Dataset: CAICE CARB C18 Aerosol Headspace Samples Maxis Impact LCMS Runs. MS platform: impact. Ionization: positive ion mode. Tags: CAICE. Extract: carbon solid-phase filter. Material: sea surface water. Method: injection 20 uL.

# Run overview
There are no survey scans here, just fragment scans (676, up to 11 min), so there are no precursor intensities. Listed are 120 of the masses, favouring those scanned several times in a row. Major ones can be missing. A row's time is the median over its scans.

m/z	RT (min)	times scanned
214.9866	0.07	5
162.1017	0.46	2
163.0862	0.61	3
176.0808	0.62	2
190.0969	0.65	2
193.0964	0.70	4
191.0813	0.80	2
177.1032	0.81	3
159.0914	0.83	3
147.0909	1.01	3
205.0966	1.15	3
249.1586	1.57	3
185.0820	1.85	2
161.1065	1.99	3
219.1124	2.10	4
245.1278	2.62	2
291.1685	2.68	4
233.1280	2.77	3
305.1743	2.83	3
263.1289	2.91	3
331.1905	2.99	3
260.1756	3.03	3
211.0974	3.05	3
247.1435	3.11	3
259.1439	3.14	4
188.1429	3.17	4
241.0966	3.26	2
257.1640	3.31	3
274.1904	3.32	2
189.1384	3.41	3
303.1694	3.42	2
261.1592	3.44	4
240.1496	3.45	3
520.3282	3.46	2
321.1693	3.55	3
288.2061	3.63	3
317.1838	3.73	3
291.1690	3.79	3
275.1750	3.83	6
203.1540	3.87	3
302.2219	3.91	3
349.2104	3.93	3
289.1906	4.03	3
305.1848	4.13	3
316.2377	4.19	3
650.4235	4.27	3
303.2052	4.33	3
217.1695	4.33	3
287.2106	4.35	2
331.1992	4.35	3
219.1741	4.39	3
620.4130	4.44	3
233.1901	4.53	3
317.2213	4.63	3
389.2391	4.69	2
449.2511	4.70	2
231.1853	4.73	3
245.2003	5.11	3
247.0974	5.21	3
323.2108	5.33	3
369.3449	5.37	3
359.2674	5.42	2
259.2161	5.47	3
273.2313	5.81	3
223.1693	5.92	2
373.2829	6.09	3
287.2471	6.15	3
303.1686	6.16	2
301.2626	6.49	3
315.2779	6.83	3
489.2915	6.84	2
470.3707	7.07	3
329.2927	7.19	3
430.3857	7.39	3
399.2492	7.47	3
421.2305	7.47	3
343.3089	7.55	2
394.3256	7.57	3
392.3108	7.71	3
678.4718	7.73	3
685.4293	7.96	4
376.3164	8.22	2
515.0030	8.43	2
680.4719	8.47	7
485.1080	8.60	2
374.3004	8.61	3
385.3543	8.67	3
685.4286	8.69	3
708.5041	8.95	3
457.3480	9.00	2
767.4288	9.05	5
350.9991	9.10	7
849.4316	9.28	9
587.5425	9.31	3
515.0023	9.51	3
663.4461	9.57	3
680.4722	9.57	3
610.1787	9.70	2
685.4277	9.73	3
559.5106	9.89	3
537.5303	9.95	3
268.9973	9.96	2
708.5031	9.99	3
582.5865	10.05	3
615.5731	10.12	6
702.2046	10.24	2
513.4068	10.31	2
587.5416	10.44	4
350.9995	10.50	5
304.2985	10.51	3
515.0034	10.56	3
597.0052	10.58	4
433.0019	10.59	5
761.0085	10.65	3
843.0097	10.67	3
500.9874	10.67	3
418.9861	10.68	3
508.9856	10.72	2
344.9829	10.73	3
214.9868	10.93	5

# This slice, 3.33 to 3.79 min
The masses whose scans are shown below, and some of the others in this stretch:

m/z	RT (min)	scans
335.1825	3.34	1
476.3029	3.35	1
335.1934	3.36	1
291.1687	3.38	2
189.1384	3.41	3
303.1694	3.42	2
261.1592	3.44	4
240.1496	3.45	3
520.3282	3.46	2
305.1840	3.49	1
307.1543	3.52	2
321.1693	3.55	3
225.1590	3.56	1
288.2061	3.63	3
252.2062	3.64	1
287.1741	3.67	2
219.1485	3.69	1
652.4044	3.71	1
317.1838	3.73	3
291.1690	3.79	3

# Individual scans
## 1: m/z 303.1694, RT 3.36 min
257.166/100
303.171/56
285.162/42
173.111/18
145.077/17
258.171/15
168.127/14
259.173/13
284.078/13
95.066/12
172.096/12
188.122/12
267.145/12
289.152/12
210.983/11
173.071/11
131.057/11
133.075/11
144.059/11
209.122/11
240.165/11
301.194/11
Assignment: Best ion formula, uncertain: C17H23N2O3+. Confidence 0.63.
Peak formulas, by exact mass:
  133.075 = C8H9N2+
  145.077 = C9H9N2+
  172.096 = C8H14NO3+
  173.071 = C10H9N2O+
  257.166 = C16H21N2O+ loss of CH2O2
  285.162 = C17H21N2O2+ loss of H2O
  289.152 = C16H21N2O3+ loss of CH2
  303.171 = C17H23N2O3+ (precursor)

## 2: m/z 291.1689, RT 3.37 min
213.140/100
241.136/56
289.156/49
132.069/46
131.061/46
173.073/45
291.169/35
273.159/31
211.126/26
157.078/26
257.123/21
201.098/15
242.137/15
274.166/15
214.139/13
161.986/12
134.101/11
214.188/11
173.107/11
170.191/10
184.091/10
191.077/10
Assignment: Ion C16H23N2O3+, likely [M+H]+ of C16H22N2O3; structure open. Confidence 0.84.
Peak formulas, by exact mass:
  131.061 = C8H7N2+
  157.078 = C10H9N2+
  173.107 = C11H13N2+
  211.126 = C14H15N2+
  213.140 = C14H17N2+ loss of C2H6O3
  241.136 = C15H17N2O+
  273.159 = C16H21N2O2+ loss of H2O
  291.169 = C16H23N2O3+ (precursor)

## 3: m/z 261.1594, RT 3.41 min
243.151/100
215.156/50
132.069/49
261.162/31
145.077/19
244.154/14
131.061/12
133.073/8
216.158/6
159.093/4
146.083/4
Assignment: Ion C15H21N2O2+, likely [M+H]+ of C15H20N2O2; structure open. Confidence 1.00.
Peak formulas, by exact mass:
  131.061 = C8H7N2+
  145.077 = C9H9N2+
  215.156 = C14H19N2+ loss of CH2O2
  243.151 = C15H19N2O+ loss of H2O
  261.162 = C15H21N2O2+ (precursor)
Chance of each structure for C15H20N2O2 [M+H]+:
  O=C(O)CCCCCCCc1nc2ccccc2[nH]1 (in silico): 21%
  something else: 79%

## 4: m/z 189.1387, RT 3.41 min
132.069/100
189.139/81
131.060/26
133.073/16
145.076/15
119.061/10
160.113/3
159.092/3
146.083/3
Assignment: Ion C12H17N2+, likely [M+H]+ of C12H16N2; structure open. Confidence 0.99.
Peak formulas, by exact mass:
  119.061 = C7H7N2+ loss of C5H10
  131.060 = C8H7N2+ loss of C4H10
  145.076 = C9H9N2+ loss of C3H8
  189.139 = C12H17N2+ (precursor)
Chance of each structure for C12H16N2 [M+H]+:
  2-pentyl-1H-benzimidazole, CCCCCc1nc2ccccc2[nH]1: 30%
  2-(3-methylbutyl)-1H-benzimidazole, CC(C)CCc1nc2ccccc2[nH]1: 6%
  something else: 64%

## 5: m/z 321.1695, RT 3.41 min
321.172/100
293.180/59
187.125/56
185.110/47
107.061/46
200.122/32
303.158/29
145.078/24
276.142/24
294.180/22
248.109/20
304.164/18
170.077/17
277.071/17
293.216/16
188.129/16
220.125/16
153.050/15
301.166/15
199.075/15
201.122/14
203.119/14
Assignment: Mass differences fit H2O to 303.158, HF to 301.166. No confident formula. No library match.

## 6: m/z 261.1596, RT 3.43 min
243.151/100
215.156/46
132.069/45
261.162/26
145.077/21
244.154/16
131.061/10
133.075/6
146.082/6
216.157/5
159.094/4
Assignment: Ion C15H21N2O2+, likely [M+H]+ of C15H20N2O2; structure open. Confidence 1.00.
Peak formulas, by exact mass:
  131.061 = C8H7N2+
  145.077 = C9H9N2+
  215.156 = C14H19N2+ loss of CH2O2
  243.151 = C15H19N2O+ loss of H2O
  261.162 = C15H21N2O2+ (precursor)
Chance of each structure for C15H20N2O2 [M+H]+:
  O=C(O)CCCCCCCc1nc2ccccc2[nH]1 (in silico): 21%
  something else: 79%

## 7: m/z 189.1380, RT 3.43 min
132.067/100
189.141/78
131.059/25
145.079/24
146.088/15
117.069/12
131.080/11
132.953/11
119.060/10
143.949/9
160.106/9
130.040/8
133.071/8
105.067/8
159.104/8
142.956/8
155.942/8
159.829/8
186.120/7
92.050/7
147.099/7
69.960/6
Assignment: Ion C12H17N2+, likely [M+H]+ of C12H16N2; structure open. Confidence 0.94.
Peak formulas, by exact mass:
  92.050 = C6H6N+ loss of C6H11N
  117.069 = C9H9+ loss of C3H8N2
  119.060 = C7H7N2+ loss of C5H10
  131.059 = C8H7N2+ loss of C4H10
  189.141 = C12H17N2+ (precursor)
Chance of each structure for C12H16N2 [M+H]+:
  2-pentyl-1H-benzimidazole, CCCCCc1nc2ccccc2[nH]1: 37%
  2-(3-methylbutyl)-1H-pyrrolo[2,3-b]pyridine, CC(C)CCc1cc2cccnc2[nH]1: 12%
  2-(3-methylbutyl)-1H-benzimidazole, CC(C)CCc1nc2ccccc2[nH]1: 3%
  CCCCCc1cccc2cncn12 (in silico): 3%
  something else: 45%

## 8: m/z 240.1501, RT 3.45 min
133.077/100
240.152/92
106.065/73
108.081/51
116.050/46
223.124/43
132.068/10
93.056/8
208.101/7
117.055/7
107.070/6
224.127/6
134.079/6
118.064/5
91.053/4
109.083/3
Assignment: Level 2: Ditolylguanidine | C15H17N3 | [M+H]+ | c1cccc(C)c1NC(N)=Nc1ccccc1C. (Benzene and substituted derivatives).
Peak formulas, by exact mass:
  91.053 = C7H7+ (piece *c1ccccc1C)
  106.065 = C7H8N+ (piece *Nc1ccccc1C)
  108.081 = C7H10N+ (piece *Nc1ccccc1C)
  116.050 = C8H6N+
  118.064 = C8H8N+
  133.077 = C8H9N2+ (piece *C(N)=Nc1ccccc1C)
  223.124 = C15H15N2+ loss of NH3
  240.152 = C15H18N3+ (precursor)

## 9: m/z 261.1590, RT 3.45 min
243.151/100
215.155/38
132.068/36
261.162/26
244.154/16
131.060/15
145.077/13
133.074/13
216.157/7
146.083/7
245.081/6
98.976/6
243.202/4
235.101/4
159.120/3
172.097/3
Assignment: Ion C15H21N2O2+, likely [M+H]+ of C15H20N2O2; structure open. Confidence 0.98.
Peak formulas, by exact mass:
  131.060 = C8H7N2+
  145.077 = C9H9N2+
  215.155 = C14H19N2+ loss of CH2O2
  243.151 = C15H19N2O+ loss of H2O
  261.162 = C15H21N2O2+ (precursor)
Chance of each structure for C15H20N2O2 [M+H]+:
  O=C(O)CCCCCCCc1nc2ccccc2[nH]1 (in silico): 21%
  something else: 79%

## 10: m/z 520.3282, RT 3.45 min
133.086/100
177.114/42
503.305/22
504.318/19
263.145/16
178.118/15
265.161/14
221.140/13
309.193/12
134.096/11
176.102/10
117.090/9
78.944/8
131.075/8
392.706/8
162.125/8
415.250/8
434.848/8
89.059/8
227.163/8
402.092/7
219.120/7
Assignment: Likely undecaethylene glycol, OCCOCCOCCOCCOCCOCCOCCOCCOCCOCCOCCO (C22H46O12, [M+NH4]+). Confidence 0.83. Likely class: Organooxygen compounds.
Peak formulas, by exact mass:
  89.059 = C4H9O2+ (piece *CCOCCO)
  117.090 = C6H13O2+
  133.086 = C6H13O3+ (piece *CCOCCOCCO)
  177.114 = C8H17O4+ (piece *CCOCCOCCOCCO)
  221.140 = C10H21O5+ (piece *CCOCCOCCOCCOCCO)
  227.163 = C13H23O3+
  263.145 = C19H19O+
  265.161 = C19H21O+
  415.250 = C18H39O10+ (piece *OCCOCCOCCOCCOCCOCCOCCOCCOCCO)
  503.305 = C22H47O12+ loss of NH3
Chance of each structure for C22H46O12 [M+NH4]+:
  undecaethylene glycol, OCCOCCOCCOCCOCCOCCOCCOCCOCCOCCOCCO: 83%
  something else: 17%

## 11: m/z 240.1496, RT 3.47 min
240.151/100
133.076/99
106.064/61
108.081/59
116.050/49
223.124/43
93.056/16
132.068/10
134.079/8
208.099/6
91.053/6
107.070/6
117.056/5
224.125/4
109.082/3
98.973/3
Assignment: Ditolylguanidine, C15H17N3, [M+H]+, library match (level 2). SMILES Cc1ccccc1N=C(N)Nc1ccccc1C. (Benzenoids / Benzene and substituted derivatives).
Peak formulas, by exact mass:
  91.053 = C7H7+ (piece *c1ccccc1C)
  106.064 = C7H8N+ (piece *Nc1ccccc1C)
  108.081 = C7H10N+ (piece *Nc1ccccc1C)
  116.050 = C8H6N+
  133.076 = C8H9N2+ (piece *C(N)=Nc1ccccc1C)
  223.124 = C15H15N2+ loss of NH3
  240.151 = C15H18N3+ (precursor)

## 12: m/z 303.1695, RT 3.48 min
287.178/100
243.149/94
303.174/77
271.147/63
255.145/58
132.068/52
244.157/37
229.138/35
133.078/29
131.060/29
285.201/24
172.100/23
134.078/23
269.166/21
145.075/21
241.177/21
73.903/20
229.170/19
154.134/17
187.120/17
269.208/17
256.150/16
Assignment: Mass differences fit C2H4O2 to 243.149, C2H2O3 to 229.170. No confident formula. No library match.

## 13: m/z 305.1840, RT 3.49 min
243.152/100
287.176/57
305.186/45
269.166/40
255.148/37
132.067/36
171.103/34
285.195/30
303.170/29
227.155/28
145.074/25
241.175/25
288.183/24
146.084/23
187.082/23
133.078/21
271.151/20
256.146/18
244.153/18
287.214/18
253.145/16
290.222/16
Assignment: Mass differences fit H2O to 287.176, 2 H2O to 269.166. Formula candidates: C17H25N2O3+ 0.79. Top candidate: [M+H]+ of C17H24N2O3. Assuming C17H25N2O3+: fragment formulas: 287.176 C17H23N2O2+, 269.166 C17H21N2O+, 255.148 C16H19N2O+, 243.152 C15H19N2O+, 227.155 C15H19N2+, 171.103 C9H15O3+, 133.078 C8H9N2+. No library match.

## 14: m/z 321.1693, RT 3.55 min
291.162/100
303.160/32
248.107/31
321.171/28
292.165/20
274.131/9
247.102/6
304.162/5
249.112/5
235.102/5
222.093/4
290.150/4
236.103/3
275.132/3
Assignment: Reads as metal adduct ion. Confidence 0.63.

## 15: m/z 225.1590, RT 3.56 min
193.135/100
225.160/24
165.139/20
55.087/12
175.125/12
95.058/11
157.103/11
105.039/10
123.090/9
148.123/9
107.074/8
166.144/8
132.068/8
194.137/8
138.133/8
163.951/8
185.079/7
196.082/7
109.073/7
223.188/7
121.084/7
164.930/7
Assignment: Best ion formula, uncertain: C12H21N2O2+. Confidence 0.60.
Peak formulas, by exact mass:
  165.139 = C10H17N2+ loss of C2H4O2
  193.135 = C11H17N2O+ loss of CH4O
  225.160 = C12H21N2O2+ (precursor)

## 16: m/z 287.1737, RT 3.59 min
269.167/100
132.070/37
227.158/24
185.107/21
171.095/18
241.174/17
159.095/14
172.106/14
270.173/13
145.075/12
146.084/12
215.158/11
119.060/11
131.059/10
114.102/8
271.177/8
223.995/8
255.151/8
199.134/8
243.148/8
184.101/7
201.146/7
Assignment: Best ion formula, uncertain: C17H23N2O2+. Confidence 0.89.
Peak formulas, by exact mass:
  119.060 = C7H7N2+
  131.059 = C8H7N2+
  145.075 = C9H9N2+
  185.107 = C12H13N2+
  243.148 = C15H19N2O+ loss of C2H4O
  255.151 = C16H19N2O+ loss of CH4O
  269.167 = C17H21N2O+ loss of H2O

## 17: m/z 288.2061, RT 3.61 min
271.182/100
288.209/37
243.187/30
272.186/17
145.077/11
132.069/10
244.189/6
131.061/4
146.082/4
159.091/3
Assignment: Ion C17H26N3O+, likely [M+H]+ of C17H25N3O; structure open. Confidence 0.98.
Peak formulas, by exact mass:
  131.061 = C8H7N2+
  145.077 = C9H9N2+
  243.187 = C16H23N2+ loss of CH3NO
  271.182 = C17H23N2O+ loss of NH3
  288.209 = C17H26N3O+ (precursor)
Chance of each structure for C17H25N3O [M+H]+:
  NC(=O)CCCCCCCCCc1nc2ccccc2[nH]1 (in silico): 14%
  something else: 86%

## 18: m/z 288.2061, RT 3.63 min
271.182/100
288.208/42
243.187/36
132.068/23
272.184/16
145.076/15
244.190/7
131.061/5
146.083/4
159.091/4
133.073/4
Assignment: Ion C17H26N3O+, likely [M+H]+ of C17H25N3O; structure open. Confidence 0.98.
Peak formulas, by exact mass:
  131.061 = C8H7N2+
  145.076 = C9H9N2+
  243.187 = C16H23N2+ loss of CH3NO
  271.182 = C17H23N2O+ loss of NH3
  288.208 = C17H26N3O+ (precursor)
Chance of each structure for C17H25N3O [M+H]+:
  NC(=O)CCCCCCCCCc1nc2ccccc2[nH]1 (in silico): 14%
  something else: 86%

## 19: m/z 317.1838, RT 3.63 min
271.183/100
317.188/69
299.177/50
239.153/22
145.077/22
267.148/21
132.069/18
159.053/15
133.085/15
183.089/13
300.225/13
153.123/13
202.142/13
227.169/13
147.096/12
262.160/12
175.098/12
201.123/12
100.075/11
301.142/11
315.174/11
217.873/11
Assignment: Mass differences fit H2O to 299.177. Formula candidates: C18H25N2O3+ 0.76. Top candidate: [M+H]+ of C18H24N2O3. Assuming C18H25N2O3+: assigned product ions: 299.177 C18H23N2O2+, 271.183 C17H23N2O+, 267.148 C17H19N2O+, 239.153 C16H19N2+, 202.142 C10H20NO3+, 201.123 C9H17N2O3+, 145.077 C9H9N2+, 100.075 C5H10NO+. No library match.

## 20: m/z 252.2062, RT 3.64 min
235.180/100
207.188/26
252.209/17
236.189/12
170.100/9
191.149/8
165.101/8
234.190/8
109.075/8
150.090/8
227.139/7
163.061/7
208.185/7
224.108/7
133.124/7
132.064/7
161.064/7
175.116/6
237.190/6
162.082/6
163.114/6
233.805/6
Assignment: Mass differences fit NH3 to 235.180. Formula candidates: C14H26N3O+ 0.59. Top candidate: [M+H]+ of C14H25N3O. Assuming C14H26N3O+: peaks explained: 235.180 C14H23N2O+, 165.101 C9H13N2O+, 150.090 C9H12NO+, 109.075 C6H9N2+. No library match.

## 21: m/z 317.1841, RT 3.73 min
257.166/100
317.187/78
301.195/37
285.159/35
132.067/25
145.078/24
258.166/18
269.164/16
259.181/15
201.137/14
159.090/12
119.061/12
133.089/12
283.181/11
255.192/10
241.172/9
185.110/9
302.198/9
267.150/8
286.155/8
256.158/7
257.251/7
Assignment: Mass differences fit CH4O to 285.159, C2H4O2 to 257.166. Formula candidates: C18H25N2O3+ 0.53. Top candidate: [M+H]+ of C18H24N2O3. Assuming C18H25N2O3+: assigned ions: 285.159 C17H21N2O2+, 269.164 C17H21N2O+, 267.150 C17H19N2O+, 259.181 C16H23N2O+, 257.166 C16H21N2O+, 241.172 C16H21N2+, 201.137 C13H17N2+, 145.078 C9H9N2+, 132.067 C5H10NO3+, 119.061 C7H7N2+. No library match.

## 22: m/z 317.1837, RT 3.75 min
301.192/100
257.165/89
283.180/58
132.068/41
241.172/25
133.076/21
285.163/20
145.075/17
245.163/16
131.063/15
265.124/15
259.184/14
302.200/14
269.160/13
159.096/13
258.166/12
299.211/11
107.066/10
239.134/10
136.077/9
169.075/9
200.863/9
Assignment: Mass differences fit C2H4O2 to 257.165. Formula candidates: C18H25N2O3+ 0.77. Top candidate: [M+H]+ of C18H24N2O3. Assuming C18H25N2O3+: assigned product ions: 257.165 C16H21N2O+, 245.163 C15H21N2O+, 241.172 C16H21N2+, 169.075 C11H9N2+, 145.075 C9H9N2+, 136.077 C8H10NO+, 133.076 C8H9N2+. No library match.

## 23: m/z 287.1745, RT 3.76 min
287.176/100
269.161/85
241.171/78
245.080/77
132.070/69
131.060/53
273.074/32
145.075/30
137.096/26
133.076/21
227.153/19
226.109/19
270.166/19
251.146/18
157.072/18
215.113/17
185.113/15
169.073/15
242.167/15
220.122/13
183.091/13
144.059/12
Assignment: Ion C17H23N2O2+, likely [M+H]+ of C17H22N2O2; structure open.

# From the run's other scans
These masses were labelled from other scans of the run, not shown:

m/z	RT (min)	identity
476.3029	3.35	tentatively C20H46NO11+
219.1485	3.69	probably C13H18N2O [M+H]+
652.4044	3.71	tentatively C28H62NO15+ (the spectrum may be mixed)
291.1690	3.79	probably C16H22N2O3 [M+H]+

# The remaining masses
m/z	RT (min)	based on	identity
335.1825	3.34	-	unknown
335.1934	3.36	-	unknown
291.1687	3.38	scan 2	probably C16H22N2O3 [M+H]+
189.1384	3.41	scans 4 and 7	probably C12H16N2 [M+H]+
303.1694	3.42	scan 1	tentatively C17H23N2O3+
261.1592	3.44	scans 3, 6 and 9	probably C15H20N2O2 [M+H]+
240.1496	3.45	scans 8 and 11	putatively Ditolylguanidine, C15H17N3 [M+H]+, usually a lab contaminant
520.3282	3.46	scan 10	likely undecaethylene glycol, C22H46O12 [M+NH4]+, usually a lab contaminant
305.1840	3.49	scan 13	unknown
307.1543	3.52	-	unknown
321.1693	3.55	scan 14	probably a metal adduct ion
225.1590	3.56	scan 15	tentatively C12H21N2O2+
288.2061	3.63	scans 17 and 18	probably C17H25N3O [M+H]+
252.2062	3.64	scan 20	unknown
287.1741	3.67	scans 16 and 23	probably C17H22N2O2 [M+H]+
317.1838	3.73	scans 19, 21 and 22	unknown